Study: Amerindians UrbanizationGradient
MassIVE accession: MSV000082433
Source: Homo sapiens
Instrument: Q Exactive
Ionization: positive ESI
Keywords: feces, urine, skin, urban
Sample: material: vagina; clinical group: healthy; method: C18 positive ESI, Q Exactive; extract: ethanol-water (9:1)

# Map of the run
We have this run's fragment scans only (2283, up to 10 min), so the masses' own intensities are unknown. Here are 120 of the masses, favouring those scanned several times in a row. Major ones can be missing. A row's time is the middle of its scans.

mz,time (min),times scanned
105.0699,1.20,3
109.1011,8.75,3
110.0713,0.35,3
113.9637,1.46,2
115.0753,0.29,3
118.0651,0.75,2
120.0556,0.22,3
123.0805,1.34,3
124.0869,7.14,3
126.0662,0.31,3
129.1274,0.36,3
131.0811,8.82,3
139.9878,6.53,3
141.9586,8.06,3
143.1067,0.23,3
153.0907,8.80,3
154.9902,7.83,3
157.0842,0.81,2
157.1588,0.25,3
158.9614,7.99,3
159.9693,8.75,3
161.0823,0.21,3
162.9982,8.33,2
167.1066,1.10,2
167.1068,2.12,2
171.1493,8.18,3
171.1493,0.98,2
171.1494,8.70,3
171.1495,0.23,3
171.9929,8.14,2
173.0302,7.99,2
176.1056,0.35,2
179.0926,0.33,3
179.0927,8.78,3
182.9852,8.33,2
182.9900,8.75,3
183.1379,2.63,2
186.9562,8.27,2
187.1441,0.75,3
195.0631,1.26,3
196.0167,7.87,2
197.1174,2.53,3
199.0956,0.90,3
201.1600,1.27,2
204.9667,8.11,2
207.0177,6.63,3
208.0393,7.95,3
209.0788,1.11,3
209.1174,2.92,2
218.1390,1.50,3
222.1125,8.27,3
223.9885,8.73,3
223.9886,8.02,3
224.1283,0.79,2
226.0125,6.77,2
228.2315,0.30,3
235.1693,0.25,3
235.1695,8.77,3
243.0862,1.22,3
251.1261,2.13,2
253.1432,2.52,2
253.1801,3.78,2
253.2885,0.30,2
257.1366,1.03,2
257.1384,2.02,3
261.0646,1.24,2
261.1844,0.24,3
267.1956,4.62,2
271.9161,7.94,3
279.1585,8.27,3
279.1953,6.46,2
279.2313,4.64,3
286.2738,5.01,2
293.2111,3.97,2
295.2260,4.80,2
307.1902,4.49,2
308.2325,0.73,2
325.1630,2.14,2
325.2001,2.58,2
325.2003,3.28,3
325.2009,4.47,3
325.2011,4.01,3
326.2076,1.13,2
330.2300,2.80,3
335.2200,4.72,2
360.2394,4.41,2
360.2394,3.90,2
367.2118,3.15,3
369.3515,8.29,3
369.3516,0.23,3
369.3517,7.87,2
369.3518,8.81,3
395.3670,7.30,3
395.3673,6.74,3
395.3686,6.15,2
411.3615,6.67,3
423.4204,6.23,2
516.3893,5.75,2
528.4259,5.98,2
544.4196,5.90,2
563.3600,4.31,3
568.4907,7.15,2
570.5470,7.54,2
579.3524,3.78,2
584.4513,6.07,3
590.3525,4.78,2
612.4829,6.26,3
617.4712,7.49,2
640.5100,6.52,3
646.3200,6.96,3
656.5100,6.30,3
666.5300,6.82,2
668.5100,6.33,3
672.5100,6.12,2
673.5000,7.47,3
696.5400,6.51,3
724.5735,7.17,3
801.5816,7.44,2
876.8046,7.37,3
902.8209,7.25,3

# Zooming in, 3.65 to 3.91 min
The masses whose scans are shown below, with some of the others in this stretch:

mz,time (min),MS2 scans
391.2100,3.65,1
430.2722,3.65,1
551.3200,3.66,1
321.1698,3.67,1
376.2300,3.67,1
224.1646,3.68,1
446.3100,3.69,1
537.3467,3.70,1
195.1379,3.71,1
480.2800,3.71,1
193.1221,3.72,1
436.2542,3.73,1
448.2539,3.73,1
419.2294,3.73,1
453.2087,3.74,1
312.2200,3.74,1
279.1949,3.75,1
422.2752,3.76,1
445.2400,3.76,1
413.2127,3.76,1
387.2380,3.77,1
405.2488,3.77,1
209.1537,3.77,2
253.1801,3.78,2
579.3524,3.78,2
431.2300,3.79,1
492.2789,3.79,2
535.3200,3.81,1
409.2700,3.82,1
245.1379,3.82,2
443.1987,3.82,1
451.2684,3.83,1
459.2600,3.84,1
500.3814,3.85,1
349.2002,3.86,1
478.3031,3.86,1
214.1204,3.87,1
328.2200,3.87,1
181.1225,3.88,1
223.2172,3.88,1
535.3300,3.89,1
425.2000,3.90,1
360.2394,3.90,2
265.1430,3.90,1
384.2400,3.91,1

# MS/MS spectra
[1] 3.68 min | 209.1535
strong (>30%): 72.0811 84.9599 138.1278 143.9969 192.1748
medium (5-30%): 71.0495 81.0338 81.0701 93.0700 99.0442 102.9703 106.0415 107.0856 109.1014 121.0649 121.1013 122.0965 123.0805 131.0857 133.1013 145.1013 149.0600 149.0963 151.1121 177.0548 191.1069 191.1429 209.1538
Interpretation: The ion is C13H21O2+. Some main peaks are unassigned, so the spectrum may be mixed.

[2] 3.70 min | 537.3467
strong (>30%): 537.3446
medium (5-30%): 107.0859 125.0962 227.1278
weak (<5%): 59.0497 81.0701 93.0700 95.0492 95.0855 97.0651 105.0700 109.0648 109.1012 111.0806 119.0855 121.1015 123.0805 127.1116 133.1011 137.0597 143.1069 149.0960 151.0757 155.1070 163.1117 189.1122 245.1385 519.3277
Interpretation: Fragments with one fitting formula: 155.1070 C9H15O2+, 143.1069 C8H15O2+, 119.0855 C9H11+, 111.0806 C7H11O+, 109.1012 C8H13+, 109.0648 C7H9O+, 107.0859 C8H11+, 105.0700 C8H9+, 97.0651 C6H9O+, 95.0855 C7H11+, 95.0492 C6H7O+, 93.0700 C7H9+, 81.0701 C6H9+, 59.0497 C3H7O+. Ranked ion formulas (unconfirmed): C27H55O6P2+, score 0.34. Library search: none.

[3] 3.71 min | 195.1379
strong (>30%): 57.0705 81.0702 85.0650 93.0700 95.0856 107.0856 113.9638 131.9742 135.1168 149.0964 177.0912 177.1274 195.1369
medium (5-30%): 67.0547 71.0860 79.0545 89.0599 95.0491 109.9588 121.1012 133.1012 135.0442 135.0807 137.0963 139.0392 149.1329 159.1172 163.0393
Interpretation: Likely formula C12H18O2 ([M+H]+, ion C12H19O2+). Estimated probability 0.91.
Peak assignments: 195.1369 precursor; 177.1274 C12H17O+; 159.1172 C12H15+; 149.1329 C11H17+; 149.0964 C10H13O+; 137.0963 C9H13O+; 135.1168 C10H15+; 135.0807 C9H11O+; 107.0856 C8H11+; 95.0856 C7H11+; 95.0491 C6H7O+; 93.0700 C7H9+; 85.0650 C5H9O+; 81.0702 C6H9+; 79.0545 C6H7+; 71.0860 C5H11+; 67.0547 C5H7+; 57.0705 C4H9+

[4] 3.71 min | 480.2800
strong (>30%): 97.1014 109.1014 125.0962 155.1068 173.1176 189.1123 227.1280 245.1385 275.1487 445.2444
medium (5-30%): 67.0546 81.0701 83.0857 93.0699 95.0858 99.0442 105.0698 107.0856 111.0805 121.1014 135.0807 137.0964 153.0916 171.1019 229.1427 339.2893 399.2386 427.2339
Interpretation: Best ion formula, uncertain: C22H42NO10+.
Peak assignments: 445.2444 C22H37O9+; 427.2339 C22H35O8+; 399.2386 C21H35O7+; 339.2893 C21H39O3+; 275.1487 C13H23O6+; 245.1385 C12H21O5+; 229.1427 C12H21O4+; 227.1280 C12H19O4+; 189.1123 C9H17O4+; 173.1176 C9H17O3+; 171.1019 C9H15O3+; 155.1068 C9H15O2+; 153.0916 C9H13O2+; 137.0964 C9H13O+; 135.0807 C9H11O+; 111.0805 C7H11O+; 109.1014 C8H13+; 107.0856 C8H11+; 105.0698 C8H9+; 99.0442 C5H7O2+; 97.1014 C7H13+; 95.0858 C7H11+; 93.0699 C7H9+; 83.0857 C6H11+; 81.0701 C6H9+; 67.0546 C5H7+

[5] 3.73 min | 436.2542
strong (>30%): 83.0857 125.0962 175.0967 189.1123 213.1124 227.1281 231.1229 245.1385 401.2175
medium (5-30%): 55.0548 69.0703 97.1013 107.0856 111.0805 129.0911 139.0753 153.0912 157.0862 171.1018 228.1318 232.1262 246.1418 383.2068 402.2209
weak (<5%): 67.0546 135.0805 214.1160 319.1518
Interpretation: Best ion formula, uncertain: C20H38NO9+.
Peak assignments: 401.2175 C20H33O8+; 383.2068 C20H31O7+; 245.1385 C12H21O5+; 231.1229 C11H19O5+; 227.1281 C12H19O4+; 213.1124 C11H17O4+; 189.1123 C9H17O4+; 175.0967 C8H15O4+; 171.1018 C9H15O3+; 157.0862 C8H13O3+; 153.0912 C9H13O2+; 139.0753 C8H11O2+; 135.0805 C9H11O+; 129.0911 C7H13O2+; 111.0805 C7H11O+; 107.0856 C8H11+; 97.1013 C7H13+; 83.0857 C6H11+; 69.0703 C5H9+; 67.0546 C5H7+; 55.0548 C4H7+

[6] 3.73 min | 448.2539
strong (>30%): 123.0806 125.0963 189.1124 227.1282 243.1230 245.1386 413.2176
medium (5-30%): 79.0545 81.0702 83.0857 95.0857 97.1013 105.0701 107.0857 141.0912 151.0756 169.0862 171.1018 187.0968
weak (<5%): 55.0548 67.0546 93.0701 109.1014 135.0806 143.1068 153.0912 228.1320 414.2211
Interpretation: Best ion formula, uncertain: C21H38NO9+.
Peak assignments: 413.2176 C21H33O8+; 245.1386 C12H21O5+; 243.1230 C12H19O5+; 227.1282 C12H19O4+; 189.1124 C9H17O4+; 187.0968 C9H15O4+; 171.1018 C9H15O3+; 169.0862 C9H13O3+; 153.0912 C9H13O2+; 151.0756 C9H11O2+; 141.0912 C8H13O2+; 107.0857 C8H11+; 105.0701 C8H9+; 97.1013 C7H13+; 95.0857 C7H11+; 83.0857 C6H11+; 81.0702 C6H9+; 79.0545 C6H7+; 67.0546 C5H7+; 55.0548 C4H7+

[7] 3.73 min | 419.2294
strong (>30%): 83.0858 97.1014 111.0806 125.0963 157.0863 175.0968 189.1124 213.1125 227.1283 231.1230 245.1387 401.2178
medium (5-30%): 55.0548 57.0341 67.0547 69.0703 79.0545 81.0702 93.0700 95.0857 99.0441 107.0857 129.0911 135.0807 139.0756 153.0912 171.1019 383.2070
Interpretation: Best ion formula, uncertain: C20H35O9+.
Peak assignments: 401.2178 C20H33O8+; 383.2070 C20H31O7+; 245.1387 C12H21O5+; 231.1230 C11H19O5+; 227.1283 C12H19O4+; 213.1125 C11H17O4+; 189.1124 C9H17O4+; 175.0968 C8H15O4+; 171.1019 C9H15O3+; 157.0863 C8H13O3+; 153.0912 C9H13O2+; 139.0756 C8H11O2+; 135.0807 C9H11O+; 129.0911 C7H13O2+; 111.0806 C7H11O+; 107.0857 C8H11+; 99.0441 C5H7O2+; 97.1014 C7H13+; 95.0857 C7H11+; 93.0700 C7H9+; 83.0858 C6H11+; 81.0702 C6H9+; 79.0545 C6H7+; 69.0703 C5H9+; 67.0547 C5H7+; 57.0341 C3H5O+; 55.0548 C4H7+

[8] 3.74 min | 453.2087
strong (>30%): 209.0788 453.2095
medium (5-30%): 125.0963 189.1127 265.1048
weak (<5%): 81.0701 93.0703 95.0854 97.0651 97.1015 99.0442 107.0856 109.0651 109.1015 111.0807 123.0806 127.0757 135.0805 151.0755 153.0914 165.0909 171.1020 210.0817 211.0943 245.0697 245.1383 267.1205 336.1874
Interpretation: Likely formula C21H34O9 ([M+Na]+, ion C21H34NaO9+). Estimated probability 0.89.
Peak assignments: 453.2095 precursor; 267.1205 C12H20NaO5+; 265.1048 C12H18NaO5+; 245.1383 C12H21O5+; 211.0943 C9H16NaO4+; 209.0788 C9H14NaO4+; 189.1127 C9H17O4+; 165.0909 C10H13O2+; 107.0856 C8H11+; 97.1015 C7H13+; 95.0854 C7H11+

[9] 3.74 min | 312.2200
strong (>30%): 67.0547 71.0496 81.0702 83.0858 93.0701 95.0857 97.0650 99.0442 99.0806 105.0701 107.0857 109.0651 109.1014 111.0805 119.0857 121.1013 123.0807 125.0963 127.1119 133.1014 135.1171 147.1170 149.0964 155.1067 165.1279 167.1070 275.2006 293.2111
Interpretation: Fragments with one fitting formula: 147.1170 C11H15+, 135.1171 C10H15+, 119.0857 C9H11+, 111.0805 C7H11O+, 109.1014 C8H13+, 109.0651 C7H9O+, 107.0857 C8H11+, 105.0701 C8H9+, 99.0806 C6H11O+, 99.0442 C5H7O2+, 97.0650 C6H9O+, 95.0857 C7H11+, 93.0701 C7H9+, 83.0858 C6H11+, 81.0702 C6H9+, 71.0496 C4H7O+, 67.0547 C5H7+. No formula scored well. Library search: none.

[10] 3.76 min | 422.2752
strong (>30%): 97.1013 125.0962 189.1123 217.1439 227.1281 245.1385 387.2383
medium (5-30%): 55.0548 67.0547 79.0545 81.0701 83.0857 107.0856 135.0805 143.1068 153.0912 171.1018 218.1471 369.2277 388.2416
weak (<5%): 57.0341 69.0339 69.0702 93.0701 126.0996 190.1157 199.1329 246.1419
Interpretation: Best ion formula, uncertain: C20H40NO8+.
Peak assignments: 387.2383 C20H35O7+; 369.2277 C20H33O6+; 245.1385 C12H21O5+; 227.1281 C12H19O4+; 217.1439 C11H21O4+; 199.1329 C11H19O3+; 189.1123 C9H17O4+; 171.1018 C9H15O3+; 153.0912 C9H13O2+; 143.1068 C8H15O2+; 135.0805 C9H11O+; 107.0856 C8H11+; 97.1013 C7H13+; 83.0857 C6H11+; 81.0701 C6H9+; 79.0545 C6H7+; 67.0547 C5H7+; 57.0341 C3H5O+; 55.0548 C4H7+

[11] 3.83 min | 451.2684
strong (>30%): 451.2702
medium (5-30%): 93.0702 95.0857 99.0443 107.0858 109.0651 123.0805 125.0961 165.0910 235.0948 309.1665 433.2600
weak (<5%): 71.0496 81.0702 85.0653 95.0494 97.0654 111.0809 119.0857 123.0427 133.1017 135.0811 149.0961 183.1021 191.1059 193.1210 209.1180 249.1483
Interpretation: Mass differences fit H2O to 433.2600. Fragments with one fitting formula: 135.0811 C9H11O+, 119.0857 C9H11+, 111.0809 C7H11O+, 109.0651 C7H9O+, 107.0858 C8H11+, 99.0443 C5H7O2+, 97.0654 C6H9O+, 95.0857 C7H11+, 95.0494 C6H7O+, 93.0702 C7H9+, 85.0653 C5H9O+, 81.0702 C6H9+, 71.0496 C4H7O+. Ranked ion formulas (unconfirmed): C23H40NaO7+, score 0.22. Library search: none.

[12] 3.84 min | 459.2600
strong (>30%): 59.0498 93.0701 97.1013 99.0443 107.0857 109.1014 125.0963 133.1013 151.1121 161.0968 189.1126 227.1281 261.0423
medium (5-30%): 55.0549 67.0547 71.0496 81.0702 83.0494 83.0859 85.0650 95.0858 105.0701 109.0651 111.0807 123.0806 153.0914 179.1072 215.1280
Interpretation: Best ion formula, uncertain: C23H39O9+. Estimated probability 0.83.
Peak assignments: 227.1281 C12H19O4+; 215.1280 C11H19O4+; 189.1126 C9H17O4+; 179.1072 C11H15O2+; 161.0968 C11H13O+; 153.0914 C9H13O2+; 151.1121 C10H15O+; 111.0807 C7H11O+; 109.1014 C8H13+; 109.0651 C7H9O+; 107.0857 C8H11+; 105.0701 C8H9+; 99.0443 C5H7O2+; 97.1013 C7H13+; 95.0858 C7H11+; 93.0701 C7H9+; 85.0650 C5H9O+; 83.0859 C6H11+; 83.0494 C5H7O+; 81.0702 C6H9+; 71.0496 C4H7O+; 67.0547 C5H7+; 59.0498 C3H7O+; 55.0549 C4H7+

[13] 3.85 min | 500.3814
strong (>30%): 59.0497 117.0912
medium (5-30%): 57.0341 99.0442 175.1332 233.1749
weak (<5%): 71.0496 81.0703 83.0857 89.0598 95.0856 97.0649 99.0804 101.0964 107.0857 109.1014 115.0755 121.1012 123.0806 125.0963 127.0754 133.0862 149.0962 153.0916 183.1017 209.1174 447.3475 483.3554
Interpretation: Likely PPG (8), CC(O)COC(C)COC(C)COC(C)COC(C)COC(C)COC(C)COC(C)CO (C24H50O9, [M+NH4]+). Estimated probability 0.71.
Peak assignments: 233.1749 C12H25O4+; 175.1332 C9H19O3+; 117.0912 C6H13O2+; 99.0442 C5H7O2+; 59.0497 C3H7O+; 57.0341 C3H5O+
Chance of each structure for C24H50O9 [M+NH4]+: PPG (8), CC(O)COC(C)COC(C)COC(C)COC(C)COC(C)COC(C)COC(C)CO 0.71; CC(O)COC(C)COC(C)COC(C)COCC(C)OCC(C)OCC(C)OCC(C)O 0.06; something else 0.23

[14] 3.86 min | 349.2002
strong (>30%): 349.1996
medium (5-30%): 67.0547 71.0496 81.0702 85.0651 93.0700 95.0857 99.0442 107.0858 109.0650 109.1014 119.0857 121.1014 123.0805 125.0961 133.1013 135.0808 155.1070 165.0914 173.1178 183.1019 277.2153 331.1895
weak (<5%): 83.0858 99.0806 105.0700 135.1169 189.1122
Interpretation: Best ion formula, uncertain: C18H30NaO5+. Estimated probability 0.67.
Peak assignments: 349.1996 precursor; 331.1895 C18H28NaO4+; 189.1122 C9H17O4+; 183.1019 C10H15O3+; 173.1178 C9H17O3+; 165.0914 C10H13O2+; 155.1070 C9H15O2+; 135.1169 C10H15+; 135.0808 C9H11O+; 119.0857 C9H11+; 109.1014 C8H13+; 109.0650 C7H9O+; 107.0858 C8H11+; 105.0700 C8H9+; 99.0806 C6H11O+; 99.0442 C5H7O2+; 95.0857 C7H11+; 93.0700 C7H9+; 85.0651 C5H9O+; 83.0858 C6H11+; 81.0702 C6H9+; 71.0496 C4H7O+; 67.0547 C5H7+

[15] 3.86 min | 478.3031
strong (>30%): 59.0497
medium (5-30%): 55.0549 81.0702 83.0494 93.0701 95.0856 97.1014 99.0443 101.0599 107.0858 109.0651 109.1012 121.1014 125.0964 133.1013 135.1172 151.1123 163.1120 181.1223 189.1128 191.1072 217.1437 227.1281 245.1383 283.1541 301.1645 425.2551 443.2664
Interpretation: Likely formula C23H40O9 ([M+NH4]+, ion C23H44NO9+). Estimated probability 0.86.
Peak assignments: 443.2664 C23H39O8+; 425.2551 C23H37O7+; 301.1645 C15H25O6+; 245.1383 C12H21O5+; 227.1281 C12H19O4+; 217.1437 C11H21O4+; 191.1072 C12H15O2+; 189.1128 C9H17O4+; 181.1223 C11H17O2+; 163.1120 C11H15O+; 151.1123 C10H15O+; 135.1172 C10H15+; 109.1012 C8H13+; 109.0651 C7H9O+; 107.0858 C8H11+; 101.0599 C5H9O2+; 99.0443 C5H7O2+; 97.1014 C7H13+; 95.0856 C7H11+; 93.0701 C7H9+; 83.0494 C5H7O+; 81.0702 C6H9+; 59.0497 C3H7O+; 55.0549 C4H7+

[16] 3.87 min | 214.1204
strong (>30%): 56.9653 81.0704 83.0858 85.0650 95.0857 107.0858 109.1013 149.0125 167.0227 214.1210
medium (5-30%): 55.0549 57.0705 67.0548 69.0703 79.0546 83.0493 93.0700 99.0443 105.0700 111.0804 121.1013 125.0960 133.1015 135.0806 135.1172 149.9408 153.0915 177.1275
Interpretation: Fragments with one fitting formula: 135.1172 C10H15+, 135.0806 C9H11O+, 109.1013 C8H13+, 107.0858 C8H11+, 105.0700 C8H9+, 99.0443 C5H7O2+, 95.0857 C7H11+, 93.0700 C7H9+, 85.0650 C5H9O+, 83.0858 C6H11+, 83.0493 C5H7O+, 81.0704 C6H9+, 79.0546 C6H7+, 69.0703 C5H9+, 67.0548 C5H7+, 57.0705 C4H9+, 55.0549 C4H7+. No formula scored well. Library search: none.

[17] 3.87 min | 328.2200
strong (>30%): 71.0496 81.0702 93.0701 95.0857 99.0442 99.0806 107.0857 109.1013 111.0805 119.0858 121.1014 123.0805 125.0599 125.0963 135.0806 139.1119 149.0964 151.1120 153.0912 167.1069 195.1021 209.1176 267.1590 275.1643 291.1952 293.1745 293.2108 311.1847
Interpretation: Best ion formula, uncertain: C18H31O5+. What was isolated is the M+1 isotope of that ion. Estimated probability 0.68.

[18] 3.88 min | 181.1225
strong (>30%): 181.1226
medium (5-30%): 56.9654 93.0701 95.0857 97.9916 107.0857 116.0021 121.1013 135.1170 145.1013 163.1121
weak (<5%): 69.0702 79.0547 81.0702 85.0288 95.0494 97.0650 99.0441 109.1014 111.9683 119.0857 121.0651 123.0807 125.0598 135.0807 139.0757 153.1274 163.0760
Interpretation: Likely Dihydroactinidiolide, CC1(C)CCCC2(C)OC(=O)C=C12 (C11H16O2, [M+H]+). Estimated probability 0.80.
Peak assignments: 181.1226 precursor; 163.1121 C11H15O+; 153.1274 C10H17O+; 145.1013 C11H13+; 139.0757 C8H11O2+; 135.1170 C10H15+; 135.0807 C9H11O+; 125.0598 C7H9O2+; 121.0651 C8H9O+; 119.0857 C9H11+; 109.1014 C8H13+; 107.0857 C8H11+; 99.0441 C5H7O2+; 97.0650 C6H9O+; 95.0857 C7H11+; 95.0494 C6H7O+; 93.0701 C7H9+; 85.0288 C4H5O2+; 81.0702 C6H9+; 79.0547 C6H7+; 69.0702 C5H9+
Chance of each structure for C11H16O2 [M+H]+: Dihydroactinidiolide, CC1(C)CCCC2(C)OC(=O)C=C12 0.80; something else 0.20

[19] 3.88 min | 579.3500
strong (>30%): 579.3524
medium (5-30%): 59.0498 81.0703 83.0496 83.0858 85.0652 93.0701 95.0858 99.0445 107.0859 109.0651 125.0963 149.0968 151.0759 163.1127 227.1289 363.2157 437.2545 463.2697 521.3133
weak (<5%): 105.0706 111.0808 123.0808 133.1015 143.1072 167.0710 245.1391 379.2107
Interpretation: Fragments with one fitting formula: 167.0710 C9H11O3+, 163.1127 C11H15O+, 151.0759 C9H11O2+, 149.0968 C10H13O+, 143.1072 C8H15O2+, 111.0808 C7H11O+, 109.0651 C7H9O+, 107.0859 C8H11+, 105.0706 C8H9+, 99.0445 C5H7O2+, 95.0858 C7H11+, 93.0701 C7H9+, 85.0652 C5H9O+, 83.0858 C6H11+, 83.0496 C5H7O+, 81.0703 C6H9+, 59.0498 C3H7O+. Ranked ion formulas (unconfirmed): C32H51O9+, score 0.45. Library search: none.

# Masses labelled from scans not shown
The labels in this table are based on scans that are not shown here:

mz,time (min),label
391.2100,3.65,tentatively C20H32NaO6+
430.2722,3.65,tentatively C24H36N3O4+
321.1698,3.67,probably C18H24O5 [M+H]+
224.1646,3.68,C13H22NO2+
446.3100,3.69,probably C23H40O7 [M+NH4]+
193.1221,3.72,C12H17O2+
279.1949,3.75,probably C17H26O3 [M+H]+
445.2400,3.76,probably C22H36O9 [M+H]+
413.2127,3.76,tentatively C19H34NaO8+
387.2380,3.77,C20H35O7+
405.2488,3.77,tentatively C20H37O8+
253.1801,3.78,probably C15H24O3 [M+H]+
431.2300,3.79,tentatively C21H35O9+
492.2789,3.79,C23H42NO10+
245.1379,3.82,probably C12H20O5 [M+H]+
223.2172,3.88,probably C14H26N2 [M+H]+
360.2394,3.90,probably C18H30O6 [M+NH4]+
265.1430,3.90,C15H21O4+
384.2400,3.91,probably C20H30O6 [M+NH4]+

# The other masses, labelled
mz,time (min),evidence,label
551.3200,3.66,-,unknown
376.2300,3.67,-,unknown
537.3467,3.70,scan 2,unknown
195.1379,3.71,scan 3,probably C12H18O2 [M+H]+
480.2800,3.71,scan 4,tentatively C22H42NO10+
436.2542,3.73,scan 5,tentatively C20H38NO9+
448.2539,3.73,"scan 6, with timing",probably [M+NH4]+ of the molecule that gives 453.2087 (C21H34O9)
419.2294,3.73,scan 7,tentatively C20H35O9+
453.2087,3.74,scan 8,probably C21H34O9 [M+Na]+
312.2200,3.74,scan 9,unknown
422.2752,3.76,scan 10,tentatively C20H40NO8+
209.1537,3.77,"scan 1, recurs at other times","probably C13H21O2+ (the spectrum may be mixed) (perhaps background, or a peak's tail)"
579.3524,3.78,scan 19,unknown
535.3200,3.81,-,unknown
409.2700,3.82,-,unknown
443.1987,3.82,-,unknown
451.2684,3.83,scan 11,unknown
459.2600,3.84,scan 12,tentatively C23H39O9+
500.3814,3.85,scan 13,"likely PPG (8), C24H50O9 [M+NH4]+, usually a lab contaminant"
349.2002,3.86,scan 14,tentatively C18H30NaO5+
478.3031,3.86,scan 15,probably C23H40O9 [M+NH4]+
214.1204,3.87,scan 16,unknown
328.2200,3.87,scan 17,perhaps an isotope peak of C18H31O5+
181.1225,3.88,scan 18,"likely Dihydroactinidiolide, C11H16O2 [M+H]+"
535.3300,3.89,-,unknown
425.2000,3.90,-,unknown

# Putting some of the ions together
- At 3.74 min, 2 masses probably come from one molecule, C21H34O9: 453.2087 [M+Na]+ and 448.2539 [M+NH4]+.